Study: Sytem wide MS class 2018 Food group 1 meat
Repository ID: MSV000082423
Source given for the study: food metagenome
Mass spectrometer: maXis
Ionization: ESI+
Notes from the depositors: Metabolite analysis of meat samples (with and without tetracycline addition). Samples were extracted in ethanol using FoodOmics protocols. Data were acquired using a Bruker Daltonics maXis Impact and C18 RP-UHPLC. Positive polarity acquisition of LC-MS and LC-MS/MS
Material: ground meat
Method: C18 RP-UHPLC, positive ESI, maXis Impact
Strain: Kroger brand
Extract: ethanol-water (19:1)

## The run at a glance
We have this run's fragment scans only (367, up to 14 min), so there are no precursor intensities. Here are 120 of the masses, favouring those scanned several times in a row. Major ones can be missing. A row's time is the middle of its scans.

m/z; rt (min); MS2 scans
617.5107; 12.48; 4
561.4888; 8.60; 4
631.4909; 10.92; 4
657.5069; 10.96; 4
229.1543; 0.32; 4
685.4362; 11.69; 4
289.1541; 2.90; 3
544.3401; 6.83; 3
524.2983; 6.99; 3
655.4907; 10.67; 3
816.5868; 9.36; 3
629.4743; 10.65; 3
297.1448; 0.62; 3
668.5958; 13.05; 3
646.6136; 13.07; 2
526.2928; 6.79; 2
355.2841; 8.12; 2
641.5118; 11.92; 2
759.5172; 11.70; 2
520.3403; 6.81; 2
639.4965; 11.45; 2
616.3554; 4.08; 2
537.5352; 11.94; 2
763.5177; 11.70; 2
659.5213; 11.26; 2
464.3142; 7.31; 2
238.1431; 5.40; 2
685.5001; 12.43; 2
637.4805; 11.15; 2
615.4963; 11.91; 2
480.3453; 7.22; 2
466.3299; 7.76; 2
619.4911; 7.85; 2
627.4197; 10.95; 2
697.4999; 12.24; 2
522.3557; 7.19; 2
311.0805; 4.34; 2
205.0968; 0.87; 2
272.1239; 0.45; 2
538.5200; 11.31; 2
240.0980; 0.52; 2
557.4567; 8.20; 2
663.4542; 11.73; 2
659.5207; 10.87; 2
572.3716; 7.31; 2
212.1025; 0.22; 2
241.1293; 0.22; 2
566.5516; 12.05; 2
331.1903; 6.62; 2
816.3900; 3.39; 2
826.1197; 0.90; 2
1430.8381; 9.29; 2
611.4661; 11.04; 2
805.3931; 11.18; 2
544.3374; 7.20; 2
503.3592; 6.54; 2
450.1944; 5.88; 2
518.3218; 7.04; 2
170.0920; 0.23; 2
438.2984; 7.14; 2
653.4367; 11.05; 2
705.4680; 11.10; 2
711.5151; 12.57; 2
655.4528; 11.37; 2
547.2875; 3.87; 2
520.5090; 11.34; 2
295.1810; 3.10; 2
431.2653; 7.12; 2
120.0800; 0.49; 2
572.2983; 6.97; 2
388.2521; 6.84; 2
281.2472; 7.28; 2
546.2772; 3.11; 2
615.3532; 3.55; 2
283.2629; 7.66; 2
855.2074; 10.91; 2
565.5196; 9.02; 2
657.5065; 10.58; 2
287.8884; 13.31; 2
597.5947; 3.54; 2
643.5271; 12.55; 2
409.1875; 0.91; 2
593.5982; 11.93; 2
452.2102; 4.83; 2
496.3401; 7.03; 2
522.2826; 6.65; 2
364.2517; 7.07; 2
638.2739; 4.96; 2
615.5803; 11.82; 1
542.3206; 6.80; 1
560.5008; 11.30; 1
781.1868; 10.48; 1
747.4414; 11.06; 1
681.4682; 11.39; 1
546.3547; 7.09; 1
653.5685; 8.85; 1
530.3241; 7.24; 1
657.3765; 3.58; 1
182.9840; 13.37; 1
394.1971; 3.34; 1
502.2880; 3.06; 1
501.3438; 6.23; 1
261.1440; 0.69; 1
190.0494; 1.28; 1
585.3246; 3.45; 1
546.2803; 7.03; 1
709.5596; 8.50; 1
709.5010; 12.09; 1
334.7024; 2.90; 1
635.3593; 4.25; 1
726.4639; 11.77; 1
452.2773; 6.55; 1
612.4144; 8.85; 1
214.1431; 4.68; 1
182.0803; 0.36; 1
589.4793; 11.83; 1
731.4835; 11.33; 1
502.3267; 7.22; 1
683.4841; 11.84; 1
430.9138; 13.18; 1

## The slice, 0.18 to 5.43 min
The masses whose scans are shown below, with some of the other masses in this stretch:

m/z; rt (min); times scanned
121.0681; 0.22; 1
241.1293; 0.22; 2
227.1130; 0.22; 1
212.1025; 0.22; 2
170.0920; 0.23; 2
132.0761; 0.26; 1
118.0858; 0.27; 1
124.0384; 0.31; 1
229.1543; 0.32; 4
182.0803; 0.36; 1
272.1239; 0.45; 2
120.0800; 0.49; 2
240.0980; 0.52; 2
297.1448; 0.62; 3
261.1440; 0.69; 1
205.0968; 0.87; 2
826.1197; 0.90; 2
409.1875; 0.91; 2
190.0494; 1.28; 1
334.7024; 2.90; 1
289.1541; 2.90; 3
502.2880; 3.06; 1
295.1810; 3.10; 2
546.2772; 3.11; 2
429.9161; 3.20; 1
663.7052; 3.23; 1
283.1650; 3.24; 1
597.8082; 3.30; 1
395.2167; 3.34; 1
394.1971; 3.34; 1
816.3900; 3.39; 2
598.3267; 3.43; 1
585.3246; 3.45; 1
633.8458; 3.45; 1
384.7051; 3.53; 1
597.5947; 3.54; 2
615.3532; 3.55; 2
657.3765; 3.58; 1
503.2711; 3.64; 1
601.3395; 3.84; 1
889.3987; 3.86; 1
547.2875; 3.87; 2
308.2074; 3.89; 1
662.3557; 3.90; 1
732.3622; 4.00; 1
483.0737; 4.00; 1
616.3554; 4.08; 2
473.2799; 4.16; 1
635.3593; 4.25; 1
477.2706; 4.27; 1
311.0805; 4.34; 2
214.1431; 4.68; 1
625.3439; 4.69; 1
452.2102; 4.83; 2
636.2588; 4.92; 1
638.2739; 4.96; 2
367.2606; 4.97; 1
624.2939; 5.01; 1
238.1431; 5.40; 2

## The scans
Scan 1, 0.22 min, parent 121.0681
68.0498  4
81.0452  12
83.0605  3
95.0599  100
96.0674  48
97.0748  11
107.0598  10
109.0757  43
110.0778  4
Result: Not annotated.

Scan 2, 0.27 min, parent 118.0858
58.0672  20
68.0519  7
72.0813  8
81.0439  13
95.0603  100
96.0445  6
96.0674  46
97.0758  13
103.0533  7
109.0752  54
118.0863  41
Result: Fragments with one fitting formula: 72.0813 C4H10N+.

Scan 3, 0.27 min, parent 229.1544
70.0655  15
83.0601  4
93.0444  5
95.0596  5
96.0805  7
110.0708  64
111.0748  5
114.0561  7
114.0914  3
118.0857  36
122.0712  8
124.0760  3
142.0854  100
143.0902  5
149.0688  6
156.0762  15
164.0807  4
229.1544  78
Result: Likely Tmap, CC(C(=O)N1CCCC1C(=O)[O-])[N+](C)(C)C (C11H21N2O3, [M]+).
Fragment ions: 70.0655: C4H8N+ pyrrolinium (proline/pyrrolidine immonium); 83.0601: C4H7N2+ (loss of C7H14O3); 93.0444: C5H5N2+; 95.0596: C5H7N2+ (loss of C6H14O3); 96.0805: C6H10N+ (loss of C5H11NO3); 118.0857: C5H12NO2+ (loss of C6H9NO); 142.0854: C7H12NO2+ (loss of C4H9NO); 229.1544: precursor
Ranked candidates for C11H20N2O3 [M]+: Tmap, CC(C(=O)N1CCCC1C(=O)[O-])[N+](C)(C)C: 0.77; not listed: 0.23

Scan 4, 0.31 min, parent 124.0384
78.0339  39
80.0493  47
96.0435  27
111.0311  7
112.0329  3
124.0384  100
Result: Likely nicotinic acid, O=C(O)c1cccnc1 (C6H5NO2, [M+H]+). Likely class: Pyridines and derivatives.
Fragment ions: 78.0339: C5H4N+ (loss of CH2O2); 80.0493: C5H6N+ (loss of CO2); 96.0435: C5H6NO+ (loss of CO); 111.0311: C5H5NO2+•; 124.0384: precursor
Ranked candidates for C6H5NO2 [M+H]+: nicotinic acid, O=C(O)c1cccnc1: 0.74; 3,4-didehydro-1,2-dihydropyridine-6-carboxylic acid, O=C(O)C1=CC#CCN1: 0.05; 1,4-dihydrofuro[3,4-b]pyrrol-6-one, O=C1OCc2cc[nH]c21: 0.04; not listed: 0.17

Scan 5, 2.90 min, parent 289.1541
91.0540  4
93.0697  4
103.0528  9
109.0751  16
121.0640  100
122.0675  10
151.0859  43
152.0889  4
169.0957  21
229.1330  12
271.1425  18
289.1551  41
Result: Formula only (level 4): C16H20N2O3, [M+H]+.
Fragment ions: 93.0697: C7H9+ (loss of C9H12N2O3); 103.0528: C8H7+ (loss of C8H14N2O3); 109.0751: C6H9N2+ (loss of C10H12O3); 121.0640: C8H9O+ (loss of C8H12N2O2); 151.0859: C8H11N2O+ (loss of C8H10O2); 169.0957: C8H13N2O2+ (loss of C8H8O); 229.1330: C14H17N2O+ (loss of C2H4O2); 271.1425: C16H19N2O2+ (loss of H2O); 289.1551: precursor

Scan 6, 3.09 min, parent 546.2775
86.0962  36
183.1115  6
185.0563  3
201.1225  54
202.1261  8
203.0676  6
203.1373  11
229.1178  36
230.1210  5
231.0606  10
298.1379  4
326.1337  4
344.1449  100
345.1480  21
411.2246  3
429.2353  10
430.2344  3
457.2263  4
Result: Ion C23H40N5O10+, likely [M+H]+ of C23H39N5O10; structure open. Likely class: Polypeptides.
Fragment ions: 86.0962: C5H12N+; 183.1115: C9H15N2O2+; 201.1225: C9H17N2O3+; 203.1373: C9H19N2O3+; 229.1178: C10H17N2O4+; 231.0606: C8H11N2O6+; 457.2263: C20H33N4O8+ (loss of C3H7NO2)

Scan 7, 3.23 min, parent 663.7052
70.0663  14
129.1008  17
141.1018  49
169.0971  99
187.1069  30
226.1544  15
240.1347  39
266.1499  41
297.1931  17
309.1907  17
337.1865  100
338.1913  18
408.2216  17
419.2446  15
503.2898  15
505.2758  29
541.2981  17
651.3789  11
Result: Fragments with one fitting formula: 141.1018 C7H13N2O+.

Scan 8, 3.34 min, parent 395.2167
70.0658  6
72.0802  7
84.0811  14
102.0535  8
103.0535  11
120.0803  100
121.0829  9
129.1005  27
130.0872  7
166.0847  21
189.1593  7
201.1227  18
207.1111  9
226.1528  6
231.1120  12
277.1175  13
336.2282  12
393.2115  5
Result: Fragments with one fitting formula: 120.0803 C8H10N+, 103.0535 C8H7+, 102.0535 C4H8NO2+, 84.0811 C5H10N+, 72.0802 C4H10N+. Possible markers: 120.0803 (phenylalanine immonium).

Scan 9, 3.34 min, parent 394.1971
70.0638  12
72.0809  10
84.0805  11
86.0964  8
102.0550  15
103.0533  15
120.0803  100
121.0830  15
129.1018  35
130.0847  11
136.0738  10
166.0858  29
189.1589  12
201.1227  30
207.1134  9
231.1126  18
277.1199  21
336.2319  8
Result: Likely Glu-Val-Phe, CC(C)C(NC(=O)C(N)CCC(=O)O)C(=O)NC(Cc1ccccc1)C(=O)O or a close isomer (C19H27N3O6, [M+H]+). Likely class: Polypeptides.
Fragment ions: 70.0638: C4H8N+; 72.0809: C4H10N+; 84.0805: C5H10N+; 86.0964: C5H12N+; 102.0550: C4H8NO2+; 103.0533: C8H7+; 120.0803: C8H10N+; 129.1018: C6H13N2O+; 130.0847: C6H12NO2+; 166.0858: C9H12NO2+; 189.1589: C9H21N2O2+; 201.1227: C9H17N2O3+ (loss of C10H11NO3); 231.1126: C13H15N2O2+ (loss of C6H13NO4); 277.1199: C17H15N3O+•
Ranked candidates for C19H27N3O6 [M+H]+: Glu-Val-Phe, CC(C)C(NC(=O)C(N)CCC(=O)O)C(=O)NC(Cc1ccccc1)C(=O)O: 0.09; Glu-Phe-Val, CC(C)C(NC(=O)C(Cc1ccccc1)NC(=O)C(N)CCC(=O)O)C(=O)O: 0.09; not listed: 0.82

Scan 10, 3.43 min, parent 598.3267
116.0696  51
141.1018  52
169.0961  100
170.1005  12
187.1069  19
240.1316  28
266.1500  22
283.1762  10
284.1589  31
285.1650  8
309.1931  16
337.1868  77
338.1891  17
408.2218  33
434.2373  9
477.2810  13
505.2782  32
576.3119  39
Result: Fragments with one fitting formula: 141.1018 C7H13N2O+, 116.0696 C5H10NO2+.

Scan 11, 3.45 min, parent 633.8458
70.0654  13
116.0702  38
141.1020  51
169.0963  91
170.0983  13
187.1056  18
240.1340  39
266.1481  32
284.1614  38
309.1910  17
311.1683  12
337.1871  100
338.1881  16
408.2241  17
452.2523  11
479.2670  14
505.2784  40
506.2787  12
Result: Fragments with one fitting formula: 141.1020 C7H13N2O+, 116.0702 C5H10NO2+, 70.0654 C4H8N+.

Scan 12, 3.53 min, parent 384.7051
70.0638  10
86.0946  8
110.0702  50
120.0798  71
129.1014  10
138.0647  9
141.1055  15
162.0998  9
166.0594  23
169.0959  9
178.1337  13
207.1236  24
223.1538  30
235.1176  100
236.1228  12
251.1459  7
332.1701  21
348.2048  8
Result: Fragments with one fitting formula: 138.0647 C6H8N3O+, 120.0798 C8H10N+, 110.0702 C5H8N3+, 70.0638 C4H8N+. Possible markers: 120.0798 (phenylalanine immonium), 110.0702 (histidine immonium).

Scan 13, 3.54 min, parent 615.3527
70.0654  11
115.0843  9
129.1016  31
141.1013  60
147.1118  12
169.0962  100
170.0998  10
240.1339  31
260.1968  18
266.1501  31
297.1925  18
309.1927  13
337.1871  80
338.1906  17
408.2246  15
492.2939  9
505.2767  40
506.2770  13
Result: Fragments with one fitting formula: 147.1118 C6H15N2O2+, 70.0654 C4H8N+.

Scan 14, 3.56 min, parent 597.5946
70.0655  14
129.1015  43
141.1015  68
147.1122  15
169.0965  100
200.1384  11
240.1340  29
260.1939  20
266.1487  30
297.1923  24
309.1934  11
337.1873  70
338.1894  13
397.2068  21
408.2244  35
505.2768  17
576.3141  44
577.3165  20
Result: Fragments with one fitting formula: 70.0655 C4H8N+.

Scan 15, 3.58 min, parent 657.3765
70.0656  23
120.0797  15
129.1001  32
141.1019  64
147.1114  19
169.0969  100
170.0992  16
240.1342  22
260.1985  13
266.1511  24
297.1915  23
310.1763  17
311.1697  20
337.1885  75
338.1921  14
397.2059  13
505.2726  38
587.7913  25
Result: Fragments with one fitting formula: 147.1114 C6H15N2O2+, 141.1019 C7H13N2O+, 120.0797 C8H10N+, 70.0656 C4H8N+. Possible markers: 70.0656 (proline immonium).

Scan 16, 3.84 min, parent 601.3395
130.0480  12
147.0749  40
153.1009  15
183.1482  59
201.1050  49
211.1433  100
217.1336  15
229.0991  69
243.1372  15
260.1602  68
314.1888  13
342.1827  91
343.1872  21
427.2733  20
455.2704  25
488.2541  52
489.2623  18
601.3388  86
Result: Ion C27H49N6O7S+, likely [M+H]+ of C27H48N6O7S; structure open. Likely class: Polypeptides.
Fragment ions: 147.0749: C5H11N2O3+; 153.1009: C8H13N2O+; 183.1482: C10H19N2O+; 201.1050: C9H17N2OS+; 211.1433: C11H19N2O2+; 217.1336: C13H17N2O+; 260.1602: C11H22N3O4+; 342.1827: C16H28N3O3S+; 455.2704: C23H39N2O7+ (loss of C4H10N4S); 601.3388: precursor

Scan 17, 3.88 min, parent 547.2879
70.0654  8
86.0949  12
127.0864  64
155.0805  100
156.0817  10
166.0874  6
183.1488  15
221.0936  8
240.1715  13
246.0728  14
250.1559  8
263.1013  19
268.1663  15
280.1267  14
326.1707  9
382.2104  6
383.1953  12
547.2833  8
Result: Ion C26H39N6O7+, likely [M+H]+ of C26H38N6O7; structure open. Likely class: Polypeptides.
Fragment ions: 70.0654: C4H8N+; 127.0864: C6H11N2O+; 155.0805: C7H11N2O2+; 183.1488: C10H19N2O+; 280.1267: C13H18N3O4+; 382.2104: C22H28N3O3+ (loss of C4H11N3O4); 547.2833: precursor
Ranked candidates for C26H38N6O7 [M+H]+: CC(C)CC(NC(=O)C1CCCN1C(=O)CN)C(=O)NC(CC(N)=O)C(=O)NC(Cc1ccccc1)C(=O)O (in silico): 0.15; not listed: 0.85

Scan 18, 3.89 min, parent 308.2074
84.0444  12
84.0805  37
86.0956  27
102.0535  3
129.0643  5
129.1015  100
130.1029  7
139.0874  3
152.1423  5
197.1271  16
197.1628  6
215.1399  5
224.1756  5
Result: Fragments with one fitting formula: 129.0643 C5H9N2O2+, 86.0956 C5H12N+, 84.0805 C5H10N+, 84.0444 C4H6NO+. Possible markers: 86.0956 (leucine or isoleucine immonium), 84.0805 (lysine or pipecolate immonium). Candidate ion formulas, none certain: C15H26N5O2+ 0.31.

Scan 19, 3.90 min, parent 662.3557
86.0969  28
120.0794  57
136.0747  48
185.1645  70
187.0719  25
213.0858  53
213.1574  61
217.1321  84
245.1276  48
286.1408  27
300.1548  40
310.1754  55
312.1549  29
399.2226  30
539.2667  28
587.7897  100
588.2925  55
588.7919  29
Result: Fragments with one fitting formula: 120.0794 C8H10N+, 86.0969 C5H12N+. Possible markers: 120.0794 (phenylalanine immonium), 86.0969 (leucine or isoleucine immonium).

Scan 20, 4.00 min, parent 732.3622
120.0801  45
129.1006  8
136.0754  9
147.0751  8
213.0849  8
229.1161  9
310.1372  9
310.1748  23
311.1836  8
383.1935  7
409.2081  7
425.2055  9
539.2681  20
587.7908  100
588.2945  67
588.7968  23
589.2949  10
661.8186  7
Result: Fragments with one fitting formula: 147.0751 C5H11N2O3+, 136.0754 C8H10NO+, 120.0801 C8H10N+. Possible markers: 120.0801 (phenylalanine immonium).

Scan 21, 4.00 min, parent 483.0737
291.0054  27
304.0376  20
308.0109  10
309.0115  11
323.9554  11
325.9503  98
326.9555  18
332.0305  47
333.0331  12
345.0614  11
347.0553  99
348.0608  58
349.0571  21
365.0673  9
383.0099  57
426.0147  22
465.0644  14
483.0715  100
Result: Candidate ion formulas, none certain: C16H23N2O11S2+ 0.12.

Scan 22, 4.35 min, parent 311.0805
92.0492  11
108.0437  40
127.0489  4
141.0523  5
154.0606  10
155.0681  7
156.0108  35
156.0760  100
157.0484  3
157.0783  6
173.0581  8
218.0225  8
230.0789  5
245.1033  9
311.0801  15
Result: Likely Sulfadimethoxine, COc1cc(NS(=O)(=O)c2ccc(N)cc2)nc(OC)n1 (C12H14N4O4S, [M+H]+). Likely class: Benzene and substituted derivatives.
Fragment ions: 92.0492: C6H6N+; 108.0437: C6H6NO+; 127.0489: C5H7N2O2+ (loss of C7H8N2O2S); 154.0606: C6H8N3O2+ (loss of C6H7NO2S); 156.0108: C6H6NO2S+ (loss of C6H9N3O2); 156.0760: C6H10N3O2+ (loss of C6H5NO2S); 218.0225: C6H8N3O4S+ (loss of C6H7N); 245.1033: C12H13N4O2+ (loss of H2O2S); 311.0801: precursor
Ranked candidates for C12H14N4O4S [M+H]+: Sulfadimethoxine, COc1cc(NS(=O)(=O)c2ccc(N)cc2)nc(OC)n1: 0.79; sulphamoprine, COc1cc(OC)nc(NS(=O)(=O)c2ccc(N)cc2)n1: 0.09; Sulfadoxine, COc1ncnc(NS(=O)(=O)c2ccc(N)cc2)c1OC: 0.05; not listed: 0.07

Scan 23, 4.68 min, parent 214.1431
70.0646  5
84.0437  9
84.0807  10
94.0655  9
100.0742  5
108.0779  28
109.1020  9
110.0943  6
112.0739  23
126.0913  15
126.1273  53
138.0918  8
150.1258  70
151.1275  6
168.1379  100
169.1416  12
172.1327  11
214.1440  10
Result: Tentatively 4-methyl-2-[[(Z)-4-oxopent-2-en-2-yl]amino]pentanoic acid, CC(=O)C=C(C)NC(CC(C)C)C(=O)O or a related isomer (C11H19NO3, [M+H]+). Likely class: Carboxylic acids and derivatives.
Fragment ions: 70.0646: C4H8N+ (loss of C7H12O3); 84.0437: C4H6NO+ (loss of C7H14O2); 84.0807: C5H10N+ (loss of C6H10O3); 94.0655: C6H8N+ (loss of C5H12O3); 100.0742: C5H10NO+ (loss of C6H10O2); 126.0913: C7H12NO+ (loss of C4H8O2); 126.1273: C8H16N+ (loss of C3H4O3); 168.1379: C10H18NO+ (loss of CH2O2); 172.1327: C9H18NO2+ (loss of C2H2O); 214.1440: precursor

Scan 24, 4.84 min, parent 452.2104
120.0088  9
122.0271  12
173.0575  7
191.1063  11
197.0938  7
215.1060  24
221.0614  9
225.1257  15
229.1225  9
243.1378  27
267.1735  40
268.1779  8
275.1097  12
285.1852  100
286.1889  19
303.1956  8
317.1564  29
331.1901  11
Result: Ion C23H34NO6S+, likely [M+H]+ of C23H33NO6S; structure open. Likely class: Prenol lipids.
Fragment ions: 122.0271: C3H8NO2S+; 191.1063: C12H15O2+; 215.1060: C14H15O2+; 221.0614: C12H13O2S+; 225.1257: C16H17O+; 229.1225: C15H17O2+; 243.1378: C16H19O2+; 267.1735: C19H23O+ (loss of C4H11NO5S); 275.1097: C16H19O2S+ (loss of C7H15NO4); 317.1564: C19H25O2S+ (loss of C4H9NO4)

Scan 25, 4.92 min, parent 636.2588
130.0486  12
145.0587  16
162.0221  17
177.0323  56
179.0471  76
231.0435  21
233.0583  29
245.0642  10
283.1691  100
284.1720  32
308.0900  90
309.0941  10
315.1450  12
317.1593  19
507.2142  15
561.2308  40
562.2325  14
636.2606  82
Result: Losses from the precursor: C5H7NO3 to 507.2142. Fragments with one fitting formula: 130.0486 C5H8NO3+.

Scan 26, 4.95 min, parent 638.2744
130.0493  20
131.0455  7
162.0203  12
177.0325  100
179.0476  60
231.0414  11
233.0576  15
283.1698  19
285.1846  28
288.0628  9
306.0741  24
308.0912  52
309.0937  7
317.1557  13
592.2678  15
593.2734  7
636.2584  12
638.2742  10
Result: Losses from the precursor: CH2O2 to 592.2678. Fragments with one fitting formula: 130.0493 C5H8NO3+.

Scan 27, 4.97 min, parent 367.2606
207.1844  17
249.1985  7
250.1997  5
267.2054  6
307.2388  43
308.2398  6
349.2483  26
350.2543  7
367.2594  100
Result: Losses from the precursor: H2O to 349.2483, C2H4O2 to 307.2388.

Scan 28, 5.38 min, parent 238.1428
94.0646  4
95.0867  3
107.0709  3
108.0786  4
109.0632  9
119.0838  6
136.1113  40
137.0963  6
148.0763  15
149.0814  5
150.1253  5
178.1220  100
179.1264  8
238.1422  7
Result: Ion C13H20NO3+, likely [M+H]+ of C13H19NO3; structure open.
Fragment ions: 94.0646: C6H8N+ (loss of C7H12O3); 136.1113: C9H14N+ (loss of C4H6O3); 137.0963: C9H13O+ (loss of C4H7NO2); 178.1220: C11H16NO+ (loss of C2H4O2); 238.1422: precursor

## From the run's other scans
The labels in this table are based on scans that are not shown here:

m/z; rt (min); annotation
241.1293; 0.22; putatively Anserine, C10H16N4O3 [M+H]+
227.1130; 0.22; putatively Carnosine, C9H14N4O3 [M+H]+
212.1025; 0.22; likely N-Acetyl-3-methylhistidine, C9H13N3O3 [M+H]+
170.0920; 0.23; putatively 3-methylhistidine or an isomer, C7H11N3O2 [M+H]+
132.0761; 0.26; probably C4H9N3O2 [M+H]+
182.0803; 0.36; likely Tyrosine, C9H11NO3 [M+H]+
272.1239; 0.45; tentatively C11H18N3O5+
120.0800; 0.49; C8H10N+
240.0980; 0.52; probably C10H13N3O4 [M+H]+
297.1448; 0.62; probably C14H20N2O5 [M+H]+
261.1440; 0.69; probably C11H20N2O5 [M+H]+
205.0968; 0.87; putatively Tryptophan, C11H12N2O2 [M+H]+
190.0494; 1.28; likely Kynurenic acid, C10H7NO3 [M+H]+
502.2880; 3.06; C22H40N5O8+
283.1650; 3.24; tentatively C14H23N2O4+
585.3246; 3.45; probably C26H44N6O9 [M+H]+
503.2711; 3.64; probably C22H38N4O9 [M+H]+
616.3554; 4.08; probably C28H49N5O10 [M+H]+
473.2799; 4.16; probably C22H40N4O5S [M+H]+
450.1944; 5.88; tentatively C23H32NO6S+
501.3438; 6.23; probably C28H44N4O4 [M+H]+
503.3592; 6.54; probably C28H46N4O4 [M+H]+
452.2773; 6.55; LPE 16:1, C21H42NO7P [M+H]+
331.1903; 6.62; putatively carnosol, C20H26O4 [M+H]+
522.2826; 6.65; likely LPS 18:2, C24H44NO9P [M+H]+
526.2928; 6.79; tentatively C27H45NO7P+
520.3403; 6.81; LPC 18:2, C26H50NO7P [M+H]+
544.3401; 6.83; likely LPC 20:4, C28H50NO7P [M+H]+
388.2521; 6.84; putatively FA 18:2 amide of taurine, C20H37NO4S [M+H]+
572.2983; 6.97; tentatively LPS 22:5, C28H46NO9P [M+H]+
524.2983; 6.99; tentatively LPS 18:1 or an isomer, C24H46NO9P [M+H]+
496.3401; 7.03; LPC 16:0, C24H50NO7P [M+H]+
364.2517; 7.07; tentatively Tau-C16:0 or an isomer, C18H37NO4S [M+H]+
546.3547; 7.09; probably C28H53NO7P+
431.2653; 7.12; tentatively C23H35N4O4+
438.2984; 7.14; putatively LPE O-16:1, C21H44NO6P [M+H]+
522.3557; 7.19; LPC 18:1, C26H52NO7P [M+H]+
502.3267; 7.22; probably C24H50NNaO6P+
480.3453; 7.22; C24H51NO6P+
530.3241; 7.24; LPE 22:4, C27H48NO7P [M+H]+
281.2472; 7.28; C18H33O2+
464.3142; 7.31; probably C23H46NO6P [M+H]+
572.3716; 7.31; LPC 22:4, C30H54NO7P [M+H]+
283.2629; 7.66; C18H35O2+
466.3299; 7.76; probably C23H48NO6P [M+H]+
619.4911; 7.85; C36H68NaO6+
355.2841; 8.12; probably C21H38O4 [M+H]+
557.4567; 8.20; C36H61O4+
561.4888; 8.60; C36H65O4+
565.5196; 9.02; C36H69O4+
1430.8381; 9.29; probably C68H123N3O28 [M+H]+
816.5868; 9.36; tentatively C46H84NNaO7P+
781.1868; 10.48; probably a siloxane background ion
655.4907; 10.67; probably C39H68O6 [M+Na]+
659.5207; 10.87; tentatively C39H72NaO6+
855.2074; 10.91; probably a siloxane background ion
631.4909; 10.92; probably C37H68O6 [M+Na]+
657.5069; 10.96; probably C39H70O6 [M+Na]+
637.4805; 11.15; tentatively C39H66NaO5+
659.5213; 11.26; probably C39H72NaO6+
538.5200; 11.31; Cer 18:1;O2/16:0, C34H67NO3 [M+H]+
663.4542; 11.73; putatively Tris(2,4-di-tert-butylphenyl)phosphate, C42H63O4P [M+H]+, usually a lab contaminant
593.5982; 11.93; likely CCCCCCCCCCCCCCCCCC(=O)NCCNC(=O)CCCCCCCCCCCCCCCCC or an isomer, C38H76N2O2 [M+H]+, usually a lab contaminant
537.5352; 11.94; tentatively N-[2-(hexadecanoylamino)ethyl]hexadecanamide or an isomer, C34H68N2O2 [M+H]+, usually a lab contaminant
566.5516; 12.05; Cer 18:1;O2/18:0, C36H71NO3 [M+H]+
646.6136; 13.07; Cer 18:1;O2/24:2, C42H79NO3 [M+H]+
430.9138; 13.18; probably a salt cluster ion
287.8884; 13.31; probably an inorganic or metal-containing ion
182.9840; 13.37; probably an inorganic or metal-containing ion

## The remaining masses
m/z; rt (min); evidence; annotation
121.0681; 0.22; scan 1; unknown
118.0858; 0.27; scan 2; unknown
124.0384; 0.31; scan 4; likely nicotinic acid, C6H5NO2 [M+H]+
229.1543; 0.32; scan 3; likely Tmap, C11H21N2O3 [M]+
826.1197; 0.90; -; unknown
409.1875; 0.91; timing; probably [2M+H]+ of the molecule that gives 205.0968 (putatively Tryptophan)
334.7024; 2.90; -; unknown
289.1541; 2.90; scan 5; probably C16H20N2O3 [M+H]+
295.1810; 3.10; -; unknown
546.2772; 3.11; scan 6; probably C23H39N5O10 [M+H]+
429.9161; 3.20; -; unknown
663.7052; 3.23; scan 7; unknown
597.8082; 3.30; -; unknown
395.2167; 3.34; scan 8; unknown
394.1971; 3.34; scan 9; likely Glu-Val-Phe or an isomer, C19H27N3O6 [M+H]+
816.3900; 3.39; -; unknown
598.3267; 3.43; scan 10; unknown
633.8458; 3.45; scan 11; unknown
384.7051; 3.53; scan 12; unknown
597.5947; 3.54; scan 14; unknown
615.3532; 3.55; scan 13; unknown
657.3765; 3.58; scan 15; unknown
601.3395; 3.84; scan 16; probably C27H48N6O7S [M+H]+
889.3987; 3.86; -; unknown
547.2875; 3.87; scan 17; probably C26H38N6O7 [M+H]+
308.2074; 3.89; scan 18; unknown
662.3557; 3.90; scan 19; unknown
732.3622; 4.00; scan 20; unknown
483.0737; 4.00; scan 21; unknown
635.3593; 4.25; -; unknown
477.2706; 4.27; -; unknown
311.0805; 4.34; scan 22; likely Sulfadimethoxine, C12H14N4O4S [M+H]+, often an added standard
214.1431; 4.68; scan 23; tentatively 4-methyl-2-[[(Z)-4-oxopent-2-en-2-yl]amino]pentanoic acid or an isomer, C11H19NO3 [M+H]+
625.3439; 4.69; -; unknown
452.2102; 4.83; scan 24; probably C23H33NO6S [M+H]+
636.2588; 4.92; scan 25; unknown
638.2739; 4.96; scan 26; unknown
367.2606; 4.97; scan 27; unknown
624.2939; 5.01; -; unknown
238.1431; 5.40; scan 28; probably C13H19NO3 [M+H]+
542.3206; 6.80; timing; probably [M+Na]+ of the molecule that gives 520.3403 (LPC 18:2)
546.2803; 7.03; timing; probably [M+Na]+ of the molecule that gives 524.2983 (tentatively LPS 18:1 or an isomer)
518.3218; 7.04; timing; probably [M+Na]+ of the molecule that gives 496.3401 (LPC 16:0)
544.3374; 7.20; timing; probably [M+Na]+ of the molecule that gives 522.3557 (LPC 18:1)
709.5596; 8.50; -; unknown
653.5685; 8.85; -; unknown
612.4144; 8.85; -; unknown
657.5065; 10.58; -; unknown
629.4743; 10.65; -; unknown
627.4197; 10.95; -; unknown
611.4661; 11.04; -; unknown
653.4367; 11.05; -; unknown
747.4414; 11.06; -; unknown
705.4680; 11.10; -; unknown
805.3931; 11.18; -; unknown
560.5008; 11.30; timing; probably [M+Na]+ of the molecule that gives 538.5200 (Cer 18:1;O2/16:0)
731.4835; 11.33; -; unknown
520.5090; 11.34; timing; probably [M+H-H2O]+ of the molecule that gives 538.5200 (Cer 18:1;O2/16:0)
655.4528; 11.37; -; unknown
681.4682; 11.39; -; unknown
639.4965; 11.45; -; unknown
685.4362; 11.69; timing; probably [M+Na]+ of the molecule that gives 663.4542 (putatively Tris(2,4-di-tert-butylphenyl)phosphate), usually a lab contaminant
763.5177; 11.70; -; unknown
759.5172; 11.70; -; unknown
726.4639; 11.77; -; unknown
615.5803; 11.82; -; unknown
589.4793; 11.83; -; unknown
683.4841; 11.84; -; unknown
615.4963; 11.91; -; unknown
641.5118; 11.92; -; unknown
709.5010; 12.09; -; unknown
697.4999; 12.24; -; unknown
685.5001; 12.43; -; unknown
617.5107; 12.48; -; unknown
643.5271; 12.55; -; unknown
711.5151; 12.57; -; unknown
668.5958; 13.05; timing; probably [M+Na]+ of the molecule that gives 646.6136 (Cer 18:1;O2/24:2)

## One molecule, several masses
- At 0.87 min, 2 masses probably come from one molecule, putatively Tryptophan (C11H12N2O2): 205.0968 [M+H]+ and 409.1875 [2M+H]+.
- At 6.81 min, 2 masses probably come from one molecule, LPC 18:2 (C26H50NO7P): 520.3403 [M+H]+ and 542.3206 [M+Na]+.
- At 6.99 min, 2 masses probably come from one molecule, tentatively LPS 18:1 or an isomer (C24H46NO9P): 524.2983 [M+H]+ and 546.2803 [M+Na]+.
- At 7.03 min, 2 masses probably come from one molecule, LPC 16:0 (C24H50NO7P): 496.3401 [M+H]+ and 518.3218 [M+Na]+.
- At 7.19 min, 2 masses probably come from one molecule, LPC 18:1 (C26H52NO7P): 522.3557 [M+H]+ and 544.3374 [M+Na]+.
- At 11.31 min, 3 masses probably come from one molecule, Cer 18:1;O2/16:0 (C34H67NO3): 538.5200 [M+H]+, 560.5008 [M+Na]+ and 520.5090 [M+H-H2O]+.
- At 11.73 min, 2 masses probably come from one molecule, putatively Tris(2,4-di-tert-butylphenyl)phosphate (C42H63O4P), usually a lab contaminant: 663.4542 [M+H]+ and 685.4362 [M+Na]+.
- At 13.07 min, 2 masses probably come from one molecule, Cer 18:1;O2/24:2 (C42H79NO3): 646.6136 [M+H]+ and 668.5958 [M+Na]+.